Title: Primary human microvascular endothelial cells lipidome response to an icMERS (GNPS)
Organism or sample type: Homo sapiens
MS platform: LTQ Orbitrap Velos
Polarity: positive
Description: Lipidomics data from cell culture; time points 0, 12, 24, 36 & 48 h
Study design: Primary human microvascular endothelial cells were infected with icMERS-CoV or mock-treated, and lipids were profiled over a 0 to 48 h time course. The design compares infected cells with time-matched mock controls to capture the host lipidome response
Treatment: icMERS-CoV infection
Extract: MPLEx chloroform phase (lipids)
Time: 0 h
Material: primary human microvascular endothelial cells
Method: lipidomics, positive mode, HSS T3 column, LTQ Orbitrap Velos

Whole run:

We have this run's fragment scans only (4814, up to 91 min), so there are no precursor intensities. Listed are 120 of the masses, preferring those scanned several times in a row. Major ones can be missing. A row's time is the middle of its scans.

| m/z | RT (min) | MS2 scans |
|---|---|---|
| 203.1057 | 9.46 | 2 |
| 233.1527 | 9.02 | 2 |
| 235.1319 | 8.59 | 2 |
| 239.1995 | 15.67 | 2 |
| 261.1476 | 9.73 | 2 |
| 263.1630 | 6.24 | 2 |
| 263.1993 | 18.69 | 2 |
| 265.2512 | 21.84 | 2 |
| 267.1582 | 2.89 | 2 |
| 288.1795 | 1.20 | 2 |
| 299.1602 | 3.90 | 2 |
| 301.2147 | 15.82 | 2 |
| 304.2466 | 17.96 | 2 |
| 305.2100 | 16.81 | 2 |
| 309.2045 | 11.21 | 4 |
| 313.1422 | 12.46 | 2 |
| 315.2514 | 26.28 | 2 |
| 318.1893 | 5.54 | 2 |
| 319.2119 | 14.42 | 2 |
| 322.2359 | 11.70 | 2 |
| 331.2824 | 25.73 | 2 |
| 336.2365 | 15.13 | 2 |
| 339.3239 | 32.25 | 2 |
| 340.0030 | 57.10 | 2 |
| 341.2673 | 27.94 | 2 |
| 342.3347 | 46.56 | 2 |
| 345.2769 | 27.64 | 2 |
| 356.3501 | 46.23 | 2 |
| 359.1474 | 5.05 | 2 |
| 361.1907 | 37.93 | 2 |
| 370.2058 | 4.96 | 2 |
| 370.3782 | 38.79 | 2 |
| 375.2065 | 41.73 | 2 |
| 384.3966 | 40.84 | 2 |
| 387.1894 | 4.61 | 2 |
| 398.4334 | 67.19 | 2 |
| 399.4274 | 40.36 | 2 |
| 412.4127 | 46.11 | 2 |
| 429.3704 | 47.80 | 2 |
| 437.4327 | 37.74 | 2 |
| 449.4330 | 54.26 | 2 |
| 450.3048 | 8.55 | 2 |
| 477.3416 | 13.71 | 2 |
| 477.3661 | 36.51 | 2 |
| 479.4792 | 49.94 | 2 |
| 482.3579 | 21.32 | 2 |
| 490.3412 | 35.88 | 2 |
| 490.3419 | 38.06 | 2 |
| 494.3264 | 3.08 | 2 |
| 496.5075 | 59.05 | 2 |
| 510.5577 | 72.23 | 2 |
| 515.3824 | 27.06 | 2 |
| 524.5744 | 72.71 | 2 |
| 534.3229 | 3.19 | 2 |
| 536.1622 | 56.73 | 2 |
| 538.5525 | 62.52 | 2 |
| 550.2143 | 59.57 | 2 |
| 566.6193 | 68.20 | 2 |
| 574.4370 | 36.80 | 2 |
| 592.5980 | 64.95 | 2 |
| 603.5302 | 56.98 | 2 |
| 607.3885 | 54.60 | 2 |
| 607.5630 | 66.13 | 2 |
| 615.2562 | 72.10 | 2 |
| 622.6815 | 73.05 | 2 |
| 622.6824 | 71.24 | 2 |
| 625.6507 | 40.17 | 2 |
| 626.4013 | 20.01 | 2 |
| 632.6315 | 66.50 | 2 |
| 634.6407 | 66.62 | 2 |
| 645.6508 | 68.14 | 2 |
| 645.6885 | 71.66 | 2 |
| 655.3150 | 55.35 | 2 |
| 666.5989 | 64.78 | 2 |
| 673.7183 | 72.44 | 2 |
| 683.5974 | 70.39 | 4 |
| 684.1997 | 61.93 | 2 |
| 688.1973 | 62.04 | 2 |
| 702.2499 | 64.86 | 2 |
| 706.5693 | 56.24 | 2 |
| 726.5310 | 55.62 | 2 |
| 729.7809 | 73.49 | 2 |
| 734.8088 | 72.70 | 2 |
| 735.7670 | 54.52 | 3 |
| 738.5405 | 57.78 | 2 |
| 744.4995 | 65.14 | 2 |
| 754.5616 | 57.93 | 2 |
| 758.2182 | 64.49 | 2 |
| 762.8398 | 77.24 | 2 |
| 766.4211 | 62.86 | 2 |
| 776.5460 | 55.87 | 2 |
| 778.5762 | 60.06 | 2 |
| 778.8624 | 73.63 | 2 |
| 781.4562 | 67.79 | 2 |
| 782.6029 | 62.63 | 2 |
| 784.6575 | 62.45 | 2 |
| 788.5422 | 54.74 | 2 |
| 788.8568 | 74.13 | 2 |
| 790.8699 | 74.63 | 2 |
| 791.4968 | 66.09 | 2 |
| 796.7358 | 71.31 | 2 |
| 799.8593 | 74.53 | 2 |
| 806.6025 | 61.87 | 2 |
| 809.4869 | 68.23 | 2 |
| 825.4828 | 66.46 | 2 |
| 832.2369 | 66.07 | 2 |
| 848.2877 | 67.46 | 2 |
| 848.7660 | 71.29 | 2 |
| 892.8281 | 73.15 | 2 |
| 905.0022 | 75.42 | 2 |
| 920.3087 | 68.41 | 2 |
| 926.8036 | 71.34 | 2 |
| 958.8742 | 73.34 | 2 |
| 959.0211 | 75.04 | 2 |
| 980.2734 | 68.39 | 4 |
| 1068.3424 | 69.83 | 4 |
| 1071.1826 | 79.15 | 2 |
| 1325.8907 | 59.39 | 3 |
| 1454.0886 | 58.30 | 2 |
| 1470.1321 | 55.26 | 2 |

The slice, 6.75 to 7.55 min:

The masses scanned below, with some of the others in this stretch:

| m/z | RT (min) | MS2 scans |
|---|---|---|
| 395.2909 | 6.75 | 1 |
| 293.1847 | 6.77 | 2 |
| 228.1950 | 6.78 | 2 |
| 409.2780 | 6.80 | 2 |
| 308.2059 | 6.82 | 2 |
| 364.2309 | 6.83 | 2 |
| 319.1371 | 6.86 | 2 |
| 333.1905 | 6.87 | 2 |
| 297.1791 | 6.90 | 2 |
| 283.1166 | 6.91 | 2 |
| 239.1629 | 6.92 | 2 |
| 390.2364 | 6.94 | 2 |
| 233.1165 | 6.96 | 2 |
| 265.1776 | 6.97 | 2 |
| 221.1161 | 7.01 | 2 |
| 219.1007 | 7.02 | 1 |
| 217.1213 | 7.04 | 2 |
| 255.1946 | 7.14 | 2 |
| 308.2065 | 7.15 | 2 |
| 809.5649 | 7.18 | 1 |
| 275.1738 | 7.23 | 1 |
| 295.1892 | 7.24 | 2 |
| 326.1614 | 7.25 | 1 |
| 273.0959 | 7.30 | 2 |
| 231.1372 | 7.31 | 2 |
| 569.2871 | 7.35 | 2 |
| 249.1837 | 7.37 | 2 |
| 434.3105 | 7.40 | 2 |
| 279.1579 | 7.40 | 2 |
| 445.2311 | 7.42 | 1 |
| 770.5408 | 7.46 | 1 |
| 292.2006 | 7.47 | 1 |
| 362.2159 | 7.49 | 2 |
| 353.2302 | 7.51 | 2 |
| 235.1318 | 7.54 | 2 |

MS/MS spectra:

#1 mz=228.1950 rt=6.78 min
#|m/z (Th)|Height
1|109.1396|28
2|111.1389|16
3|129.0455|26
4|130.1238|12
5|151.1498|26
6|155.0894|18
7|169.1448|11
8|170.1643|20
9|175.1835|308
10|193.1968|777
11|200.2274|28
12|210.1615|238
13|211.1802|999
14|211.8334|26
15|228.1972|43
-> Ion formula probably C13H26NO2+. This scan alone may not settle the call. Some main peaks are unassigned, so the spectrum may be mixed.

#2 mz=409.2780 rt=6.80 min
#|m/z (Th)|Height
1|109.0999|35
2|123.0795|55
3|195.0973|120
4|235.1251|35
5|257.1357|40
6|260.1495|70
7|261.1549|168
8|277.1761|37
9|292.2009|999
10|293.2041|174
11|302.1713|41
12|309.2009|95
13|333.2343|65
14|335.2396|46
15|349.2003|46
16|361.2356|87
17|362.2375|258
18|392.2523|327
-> Neutral losses: NH3 to 392.2523. Tentative formulas, best first: C21H37N4O4+, score 0.69. Assuming C21H37N4O4+: peaks explained: 392.2523 C21H34N3O4+, 292.2009 C16H26N3O2+, 261.1549 C10H21N4O4+, 123.0795 C8H11O+. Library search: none.

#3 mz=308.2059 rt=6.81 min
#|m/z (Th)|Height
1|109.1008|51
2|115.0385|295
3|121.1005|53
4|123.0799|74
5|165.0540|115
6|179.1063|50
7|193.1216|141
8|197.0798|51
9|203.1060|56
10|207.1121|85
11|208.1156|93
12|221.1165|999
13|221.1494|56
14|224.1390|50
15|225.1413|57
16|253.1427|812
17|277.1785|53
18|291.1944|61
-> No formula scored well. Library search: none.

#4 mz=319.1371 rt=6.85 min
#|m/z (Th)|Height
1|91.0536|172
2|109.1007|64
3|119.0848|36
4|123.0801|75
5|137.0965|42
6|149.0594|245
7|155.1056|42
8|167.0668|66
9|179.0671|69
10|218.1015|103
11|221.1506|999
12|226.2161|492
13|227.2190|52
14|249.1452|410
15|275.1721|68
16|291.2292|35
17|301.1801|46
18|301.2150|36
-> Low-mass fragments fit 123.0801 C8H11O+, 109.1007 C8H13+, 91.0536 C7H7+. No formula scored well. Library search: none.

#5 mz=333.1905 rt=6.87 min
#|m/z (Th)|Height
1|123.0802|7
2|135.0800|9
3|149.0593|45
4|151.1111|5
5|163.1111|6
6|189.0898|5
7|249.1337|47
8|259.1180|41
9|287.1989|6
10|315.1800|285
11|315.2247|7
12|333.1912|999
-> Ion C17H25N4O3+, likely [M+H]+ of C17H24N4O3; structure open.
Chance of each structure for C17H24N4O3 [M+H]+: 13% CN(C)c1cc2c(cc1NC(=O)C(C)(C)C)n(C)c(=O)c(=O)n2C | 7% CC(C)c1cnc2c(c1NC(=O)C(C)(C)C)c(=O)n(C)c(=O)n2C | 5% CCCc1cnc2c(c1NC(=O)C(C)(C)C)c(=O)n(C)c(=O)n2C | 75% not listed
Assigned peaks: 149.0593 C9H9O2+ | 249.1337 C12H17N4O2+ (C5H8O lost) | 259.1180 C13H15N4O2+ (C4H10O lost) | 315.1800 C17H23N4O2+ (H2O lost) | 333.1912 C17H25N4O3+ (precursor)

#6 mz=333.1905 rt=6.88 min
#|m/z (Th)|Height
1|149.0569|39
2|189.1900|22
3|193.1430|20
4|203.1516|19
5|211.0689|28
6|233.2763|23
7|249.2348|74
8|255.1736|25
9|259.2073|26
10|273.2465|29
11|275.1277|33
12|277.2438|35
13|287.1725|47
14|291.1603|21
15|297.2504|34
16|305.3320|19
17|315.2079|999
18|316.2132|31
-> Ion formula C17H25N4O3+; adduct and structure open. This scan alone may not settle the call.

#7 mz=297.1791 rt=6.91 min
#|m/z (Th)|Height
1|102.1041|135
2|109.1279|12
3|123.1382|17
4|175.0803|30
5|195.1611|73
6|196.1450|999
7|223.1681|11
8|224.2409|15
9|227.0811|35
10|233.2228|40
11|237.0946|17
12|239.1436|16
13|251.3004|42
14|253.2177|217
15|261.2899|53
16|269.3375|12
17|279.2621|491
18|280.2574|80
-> Ion formula probably C15H25N2O4+. This scan alone may not settle the call.

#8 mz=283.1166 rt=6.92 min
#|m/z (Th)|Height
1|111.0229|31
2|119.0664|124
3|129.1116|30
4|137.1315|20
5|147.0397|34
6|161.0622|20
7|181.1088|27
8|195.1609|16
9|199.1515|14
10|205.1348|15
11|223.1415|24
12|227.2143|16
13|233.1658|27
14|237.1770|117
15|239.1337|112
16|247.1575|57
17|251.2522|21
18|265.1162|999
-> Ion formula probably C14H19O6+. This scan alone may not settle the call. Some main peaks are unassigned, so the spectrum may be mixed.

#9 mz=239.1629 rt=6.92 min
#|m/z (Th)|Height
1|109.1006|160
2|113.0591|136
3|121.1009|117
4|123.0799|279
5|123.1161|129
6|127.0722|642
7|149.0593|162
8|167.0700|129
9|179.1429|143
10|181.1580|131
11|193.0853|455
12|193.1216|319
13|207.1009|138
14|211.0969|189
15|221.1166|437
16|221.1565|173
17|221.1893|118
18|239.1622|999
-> Ion formula C14H23O3+; adduct and structure open. This scan alone may not settle the call.

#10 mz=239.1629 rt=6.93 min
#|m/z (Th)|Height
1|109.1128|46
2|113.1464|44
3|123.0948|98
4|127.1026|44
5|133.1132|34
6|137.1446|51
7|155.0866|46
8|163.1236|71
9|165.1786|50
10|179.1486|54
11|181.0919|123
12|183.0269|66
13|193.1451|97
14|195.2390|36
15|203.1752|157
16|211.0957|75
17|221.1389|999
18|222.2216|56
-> Ion formula C14H23O3+; adduct and structure open. This scan alone may not settle the call. Some main peaks are unassigned, so the spectrum may be mixed.

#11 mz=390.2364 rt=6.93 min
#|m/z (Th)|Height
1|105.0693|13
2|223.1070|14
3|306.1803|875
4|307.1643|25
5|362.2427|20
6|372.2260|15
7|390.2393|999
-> Ion C21H32N3O4+, likely [M+H]+ of C21H31N3O4; structure open.
Assigned peaks: 306.1803 C16H24N3O3+ (C5H8O lost) | 390.2393 C21H32N3O4+ (precursor)

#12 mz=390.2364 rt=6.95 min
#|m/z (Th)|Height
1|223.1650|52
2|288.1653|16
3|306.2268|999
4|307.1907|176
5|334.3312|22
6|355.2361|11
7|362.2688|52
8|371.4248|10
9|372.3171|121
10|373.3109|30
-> Ion formula C21H32N3O4+; adduct and structure open. This scan alone may not settle the call. Some main peaks are unassigned, so the spectrum may be mixed.

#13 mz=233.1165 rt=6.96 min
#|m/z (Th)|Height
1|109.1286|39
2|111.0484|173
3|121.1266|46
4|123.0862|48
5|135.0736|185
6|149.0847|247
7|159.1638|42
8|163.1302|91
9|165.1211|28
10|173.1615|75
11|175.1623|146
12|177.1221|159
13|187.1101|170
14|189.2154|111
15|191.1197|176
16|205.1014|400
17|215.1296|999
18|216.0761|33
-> Ion formula C14H17O3+; adduct and structure open. This scan alone may not settle the call. Some main peaks are unassigned, so the spectrum may be mixed.

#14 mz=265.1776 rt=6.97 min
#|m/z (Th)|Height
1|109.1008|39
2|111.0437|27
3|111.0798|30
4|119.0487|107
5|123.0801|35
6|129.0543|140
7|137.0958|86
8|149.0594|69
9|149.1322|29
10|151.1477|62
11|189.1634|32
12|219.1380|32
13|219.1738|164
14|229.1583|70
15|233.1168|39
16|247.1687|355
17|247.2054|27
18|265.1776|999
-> Ion formula C16H25O3+; adduct and structure open.
Assigned peaks: 109.1008 C8H13+ | 111.0437 C6H7O2+ | 111.0798 C7H11O+ | 119.0487 C8H7O+ | 123.0801 C8H11O+ | 129.0543 C6H9O3+ | 137.0958 C9H13O+ | 149.0594 C9H9O2+ | 149.1322 C11H17+ | 151.1477 C11H19+ | 189.1634 C14H21+ (C2H4O3 lost) | 219.1380 C14H19O2+ (C2H6O lost) | 219.1738 C15H23O+ (CH2O2 lost) | 229.1583 C16H21O+ (2 H2O lost) | 247.1687 C16H23O2+ (H2O lost) | 265.1776 C16H25O3+ (precursor)

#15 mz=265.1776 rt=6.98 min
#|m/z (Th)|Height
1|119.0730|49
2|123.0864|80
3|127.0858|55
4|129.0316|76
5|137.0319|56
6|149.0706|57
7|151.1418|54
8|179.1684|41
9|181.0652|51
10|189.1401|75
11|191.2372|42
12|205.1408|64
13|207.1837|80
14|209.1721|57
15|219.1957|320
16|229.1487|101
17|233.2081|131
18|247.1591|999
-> Ion formula C16H25O3+; adduct and structure open. This scan alone may not settle the call. Some main peaks are unassigned, so the spectrum may be mixed.

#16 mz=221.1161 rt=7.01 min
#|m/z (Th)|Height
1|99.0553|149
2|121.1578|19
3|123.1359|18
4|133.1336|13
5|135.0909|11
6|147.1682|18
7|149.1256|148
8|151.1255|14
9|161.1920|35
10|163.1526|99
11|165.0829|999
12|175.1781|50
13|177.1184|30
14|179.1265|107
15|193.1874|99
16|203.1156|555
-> Ion formula probably C13H17O3+. This scan alone may not settle the call. Some main peaks are unassigned, so the spectrum may be mixed.

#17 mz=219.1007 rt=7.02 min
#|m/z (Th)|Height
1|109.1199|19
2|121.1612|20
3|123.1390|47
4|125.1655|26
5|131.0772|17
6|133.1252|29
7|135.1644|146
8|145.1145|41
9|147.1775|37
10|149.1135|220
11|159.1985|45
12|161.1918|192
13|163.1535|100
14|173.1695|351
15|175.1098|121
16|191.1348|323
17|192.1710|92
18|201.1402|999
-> Ion formula C13H15O3+; adduct and structure open. This scan alone may not settle the call. Some main peaks are unassigned, so the spectrum may be mixed.

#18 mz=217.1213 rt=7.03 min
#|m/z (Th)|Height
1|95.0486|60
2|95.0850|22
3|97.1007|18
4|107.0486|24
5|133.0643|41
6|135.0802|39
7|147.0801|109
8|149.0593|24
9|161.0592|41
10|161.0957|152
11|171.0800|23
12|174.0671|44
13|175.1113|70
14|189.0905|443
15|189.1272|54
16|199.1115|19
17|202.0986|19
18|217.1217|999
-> Ion formula C14H17O2+; adduct and structure open.
Assigned peaks: 95.0486 C6H7O+ | 95.0850 C7H11+ | 97.1007 C7H13+ | 107.0486 C7H7O+ | 133.0643 C9H9O+ (C5H8O lost) | 135.0802 C9H11O+ (C5H6O lost) | 147.0801 C10H11O+ (C4H6O lost) | 149.0593 C9H9O2+ (C5H8 lost) | 161.0592 C10H9O2+ (C4H8 lost) | 161.0957 C11H13O+ (C3H4O lost) | 171.0800 C12H11O+ (C2H6O lost) | 175.1113 C12H15O+ (C2H2O lost) | 189.0905 C12H13O2+ (C2H4 lost) | 189.1272 C13H17O+ (CO lost) | 199.1115 C14H15O+ (H2O lost) | 217.1217 C14H17O2+ (precursor)

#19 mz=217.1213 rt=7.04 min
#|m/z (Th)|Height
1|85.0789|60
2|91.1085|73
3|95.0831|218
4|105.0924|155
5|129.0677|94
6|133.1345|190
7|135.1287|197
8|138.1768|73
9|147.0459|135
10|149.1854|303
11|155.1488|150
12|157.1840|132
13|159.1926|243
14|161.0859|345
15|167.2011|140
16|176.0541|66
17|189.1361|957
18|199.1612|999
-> Ion formula C14H17O2+; adduct and structure open. This scan alone may not settle the call. Some main peaks are unassigned, so the spectrum may be mixed.

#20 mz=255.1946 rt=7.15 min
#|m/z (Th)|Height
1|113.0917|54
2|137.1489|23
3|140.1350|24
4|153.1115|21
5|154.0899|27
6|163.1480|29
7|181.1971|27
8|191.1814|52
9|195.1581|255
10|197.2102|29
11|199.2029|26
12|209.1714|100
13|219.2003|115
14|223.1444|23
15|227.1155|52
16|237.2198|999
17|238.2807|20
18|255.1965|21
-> Ion formula C15H27O3+; adduct and structure open. This scan alone may not settle the call. Some main peaks are unassigned, so the spectrum may be mixed.

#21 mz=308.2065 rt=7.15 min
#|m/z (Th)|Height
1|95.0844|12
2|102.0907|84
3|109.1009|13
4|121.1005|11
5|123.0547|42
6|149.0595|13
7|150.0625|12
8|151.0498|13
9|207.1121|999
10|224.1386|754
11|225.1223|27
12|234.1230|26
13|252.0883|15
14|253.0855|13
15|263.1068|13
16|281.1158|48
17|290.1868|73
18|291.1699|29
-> No formula scored well. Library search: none.

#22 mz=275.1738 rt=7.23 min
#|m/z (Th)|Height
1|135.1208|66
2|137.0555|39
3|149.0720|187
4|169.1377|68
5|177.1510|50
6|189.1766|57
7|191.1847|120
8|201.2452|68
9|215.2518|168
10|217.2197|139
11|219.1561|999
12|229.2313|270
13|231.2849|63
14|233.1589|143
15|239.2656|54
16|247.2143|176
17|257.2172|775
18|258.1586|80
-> Ion formula probably C16H23N2O2+. This scan alone may not settle the call.

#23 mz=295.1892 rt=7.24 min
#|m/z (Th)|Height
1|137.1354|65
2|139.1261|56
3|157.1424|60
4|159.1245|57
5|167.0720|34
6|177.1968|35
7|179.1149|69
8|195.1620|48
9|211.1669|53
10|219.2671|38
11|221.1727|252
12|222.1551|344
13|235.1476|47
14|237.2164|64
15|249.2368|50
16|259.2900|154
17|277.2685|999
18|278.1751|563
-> Ion formula C17H27O4+; adduct and structure open. This scan alone may not settle the call. Some main peaks are unassigned, so the spectrum may be mixed.

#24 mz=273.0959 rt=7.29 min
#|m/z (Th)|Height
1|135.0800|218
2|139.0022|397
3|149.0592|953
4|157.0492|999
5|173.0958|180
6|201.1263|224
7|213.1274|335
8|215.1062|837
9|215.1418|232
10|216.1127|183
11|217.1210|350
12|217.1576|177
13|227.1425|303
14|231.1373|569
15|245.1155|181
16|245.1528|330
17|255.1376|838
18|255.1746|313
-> Low-mass fragments fit 135.0800 C9H11O+. No formula scored well. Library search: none.

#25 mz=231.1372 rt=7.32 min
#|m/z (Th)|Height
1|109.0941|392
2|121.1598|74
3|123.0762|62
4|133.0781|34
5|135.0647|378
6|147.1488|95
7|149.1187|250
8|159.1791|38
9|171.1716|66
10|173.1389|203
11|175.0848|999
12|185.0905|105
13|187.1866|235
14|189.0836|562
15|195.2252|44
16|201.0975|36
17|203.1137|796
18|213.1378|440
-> Ion formula C15H19O2+; adduct and structure open. This scan alone may not settle the call. Some main peaks are unassigned, so the spectrum may be mixed.

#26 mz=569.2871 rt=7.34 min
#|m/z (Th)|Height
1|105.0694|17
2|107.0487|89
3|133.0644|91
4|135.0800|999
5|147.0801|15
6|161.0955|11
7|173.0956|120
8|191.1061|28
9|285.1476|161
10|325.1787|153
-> [M+H]+ of C36H40O6; a weak lead is CC(C)(c1ccc(O)cc1)c1ccc(OCC(O)COc2ccc(C(C)(C)c3ccc(OCC4CO4)cc3)cc2)cc1 or something close to it. Class: Benzene and substituted derivatives.
Assigned peaks: 107.0487 C7H7O+ | 133.0644 C9H9O+ | 135.0800 C9H11O+ | 173.0956 C12H13O+ | 285.1476 C18H21O3+ | 325.1787 C21H25O3+

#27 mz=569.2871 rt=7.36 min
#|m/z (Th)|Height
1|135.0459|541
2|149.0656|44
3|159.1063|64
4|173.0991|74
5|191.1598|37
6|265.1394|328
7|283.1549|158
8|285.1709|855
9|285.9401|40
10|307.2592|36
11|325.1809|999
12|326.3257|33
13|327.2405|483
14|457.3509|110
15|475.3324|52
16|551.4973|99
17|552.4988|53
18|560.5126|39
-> Ion formula probably C36H41O6+. This scan alone may not settle the call.

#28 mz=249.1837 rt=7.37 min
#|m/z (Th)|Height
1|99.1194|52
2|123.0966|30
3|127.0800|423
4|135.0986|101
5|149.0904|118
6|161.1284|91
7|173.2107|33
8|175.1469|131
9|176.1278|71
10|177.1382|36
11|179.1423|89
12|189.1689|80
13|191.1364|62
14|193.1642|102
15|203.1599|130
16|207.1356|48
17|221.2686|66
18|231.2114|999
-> Ion formula probably C16H25O2+. This scan alone may not settle the call. Some main peaks are unassigned, so the spectrum may be mixed.

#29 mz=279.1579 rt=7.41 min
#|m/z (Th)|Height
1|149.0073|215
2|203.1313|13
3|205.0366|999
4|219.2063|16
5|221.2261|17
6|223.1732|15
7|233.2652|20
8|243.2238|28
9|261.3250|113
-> Ion formula C16H23O4+; adduct and structure open. This scan alone may not settle the call. Some main peaks are unassigned, so the spectrum may be mixed.

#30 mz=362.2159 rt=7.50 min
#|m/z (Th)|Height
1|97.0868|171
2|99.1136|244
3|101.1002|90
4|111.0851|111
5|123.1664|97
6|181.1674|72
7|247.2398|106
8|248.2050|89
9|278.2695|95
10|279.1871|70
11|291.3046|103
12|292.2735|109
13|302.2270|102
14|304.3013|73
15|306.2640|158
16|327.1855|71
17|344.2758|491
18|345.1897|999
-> Neutral losses: NH3 to 345.1897. No formula scored well. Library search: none.

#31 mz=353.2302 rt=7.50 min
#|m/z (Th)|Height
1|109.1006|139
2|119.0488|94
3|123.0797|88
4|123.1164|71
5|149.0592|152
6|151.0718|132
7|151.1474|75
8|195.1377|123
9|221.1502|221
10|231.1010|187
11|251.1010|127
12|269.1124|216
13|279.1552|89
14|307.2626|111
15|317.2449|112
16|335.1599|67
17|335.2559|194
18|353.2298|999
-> Ion formula probably C20H33O5+. This spectrum alone may not be enough to confirm it.

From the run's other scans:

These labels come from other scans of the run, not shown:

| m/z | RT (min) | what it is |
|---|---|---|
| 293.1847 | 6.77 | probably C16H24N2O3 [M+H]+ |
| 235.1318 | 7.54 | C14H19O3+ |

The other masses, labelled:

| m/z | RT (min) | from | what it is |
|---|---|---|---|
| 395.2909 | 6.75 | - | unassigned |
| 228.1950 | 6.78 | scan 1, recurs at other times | tentatively C13H26NO2+ (the spectrum may be mixed) (perhaps background, or a peak's tail) |
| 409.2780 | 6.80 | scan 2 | unassigned |
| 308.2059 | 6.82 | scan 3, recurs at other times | unassigned (perhaps background, or a peak's tail) |
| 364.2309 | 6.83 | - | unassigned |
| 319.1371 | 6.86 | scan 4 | unassigned |
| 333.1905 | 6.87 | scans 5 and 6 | probably C17H24N4O3 [M+H]+ |
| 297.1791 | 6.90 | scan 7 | tentatively C15H25N2O4+ |
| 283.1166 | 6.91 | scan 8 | tentatively C14H19O6+ (the spectrum may be mixed) |
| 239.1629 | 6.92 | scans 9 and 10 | probably C14H23O3+ |
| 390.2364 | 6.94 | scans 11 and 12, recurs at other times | probably C21H31N3O4 [M+H]+ (perhaps background, or a peak's tail) |
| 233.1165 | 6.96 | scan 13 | probably C14H17O3+ (the spectrum may be mixed) |
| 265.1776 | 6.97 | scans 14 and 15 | C16H25O3+ |
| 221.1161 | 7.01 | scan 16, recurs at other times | tentatively C13H17O3+ (the spectrum may be mixed) (perhaps background, or a peak's tail) |
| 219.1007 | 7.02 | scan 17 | probably C13H15O3+ (the spectrum may be mixed) |
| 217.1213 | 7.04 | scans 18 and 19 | C14H17O2+ |
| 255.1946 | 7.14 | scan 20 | probably C15H27O3+ (the spectrum may be mixed) |
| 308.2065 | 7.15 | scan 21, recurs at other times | unassigned (perhaps background, or a peak's tail) |
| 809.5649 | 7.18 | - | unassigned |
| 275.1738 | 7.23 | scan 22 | tentatively C16H23N2O2+ |
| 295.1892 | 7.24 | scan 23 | probably C17H27O4+ (the spectrum may be mixed) |
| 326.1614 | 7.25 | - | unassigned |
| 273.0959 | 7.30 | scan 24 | unassigned |
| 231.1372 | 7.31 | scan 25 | probably C15H19O2+ (the spectrum may be mixed) |
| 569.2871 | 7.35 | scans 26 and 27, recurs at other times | tentatively CC(C)(c1ccc(O)cc1)c1ccc(OCC(O)COc2ccc(C(C)(C)c3ccc(OCC4CO4)cc3)cc2)cc1 or an isomer, C36H40O6 [M+H]+, usually a lab contaminant (perhaps background, or a peak's tail) |
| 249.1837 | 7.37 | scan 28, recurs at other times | tentatively C16H25O2+ (the spectrum may be mixed) (perhaps background, or a peak's tail) |
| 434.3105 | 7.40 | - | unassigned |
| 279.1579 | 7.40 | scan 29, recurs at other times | probably C16H23O4+ (the spectrum may be mixed) (perhaps background, or a peak's tail) |
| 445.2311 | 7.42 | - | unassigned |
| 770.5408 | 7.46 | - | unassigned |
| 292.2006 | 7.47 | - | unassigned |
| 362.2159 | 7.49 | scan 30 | unassigned |
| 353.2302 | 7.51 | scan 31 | tentatively C20H33O5+ |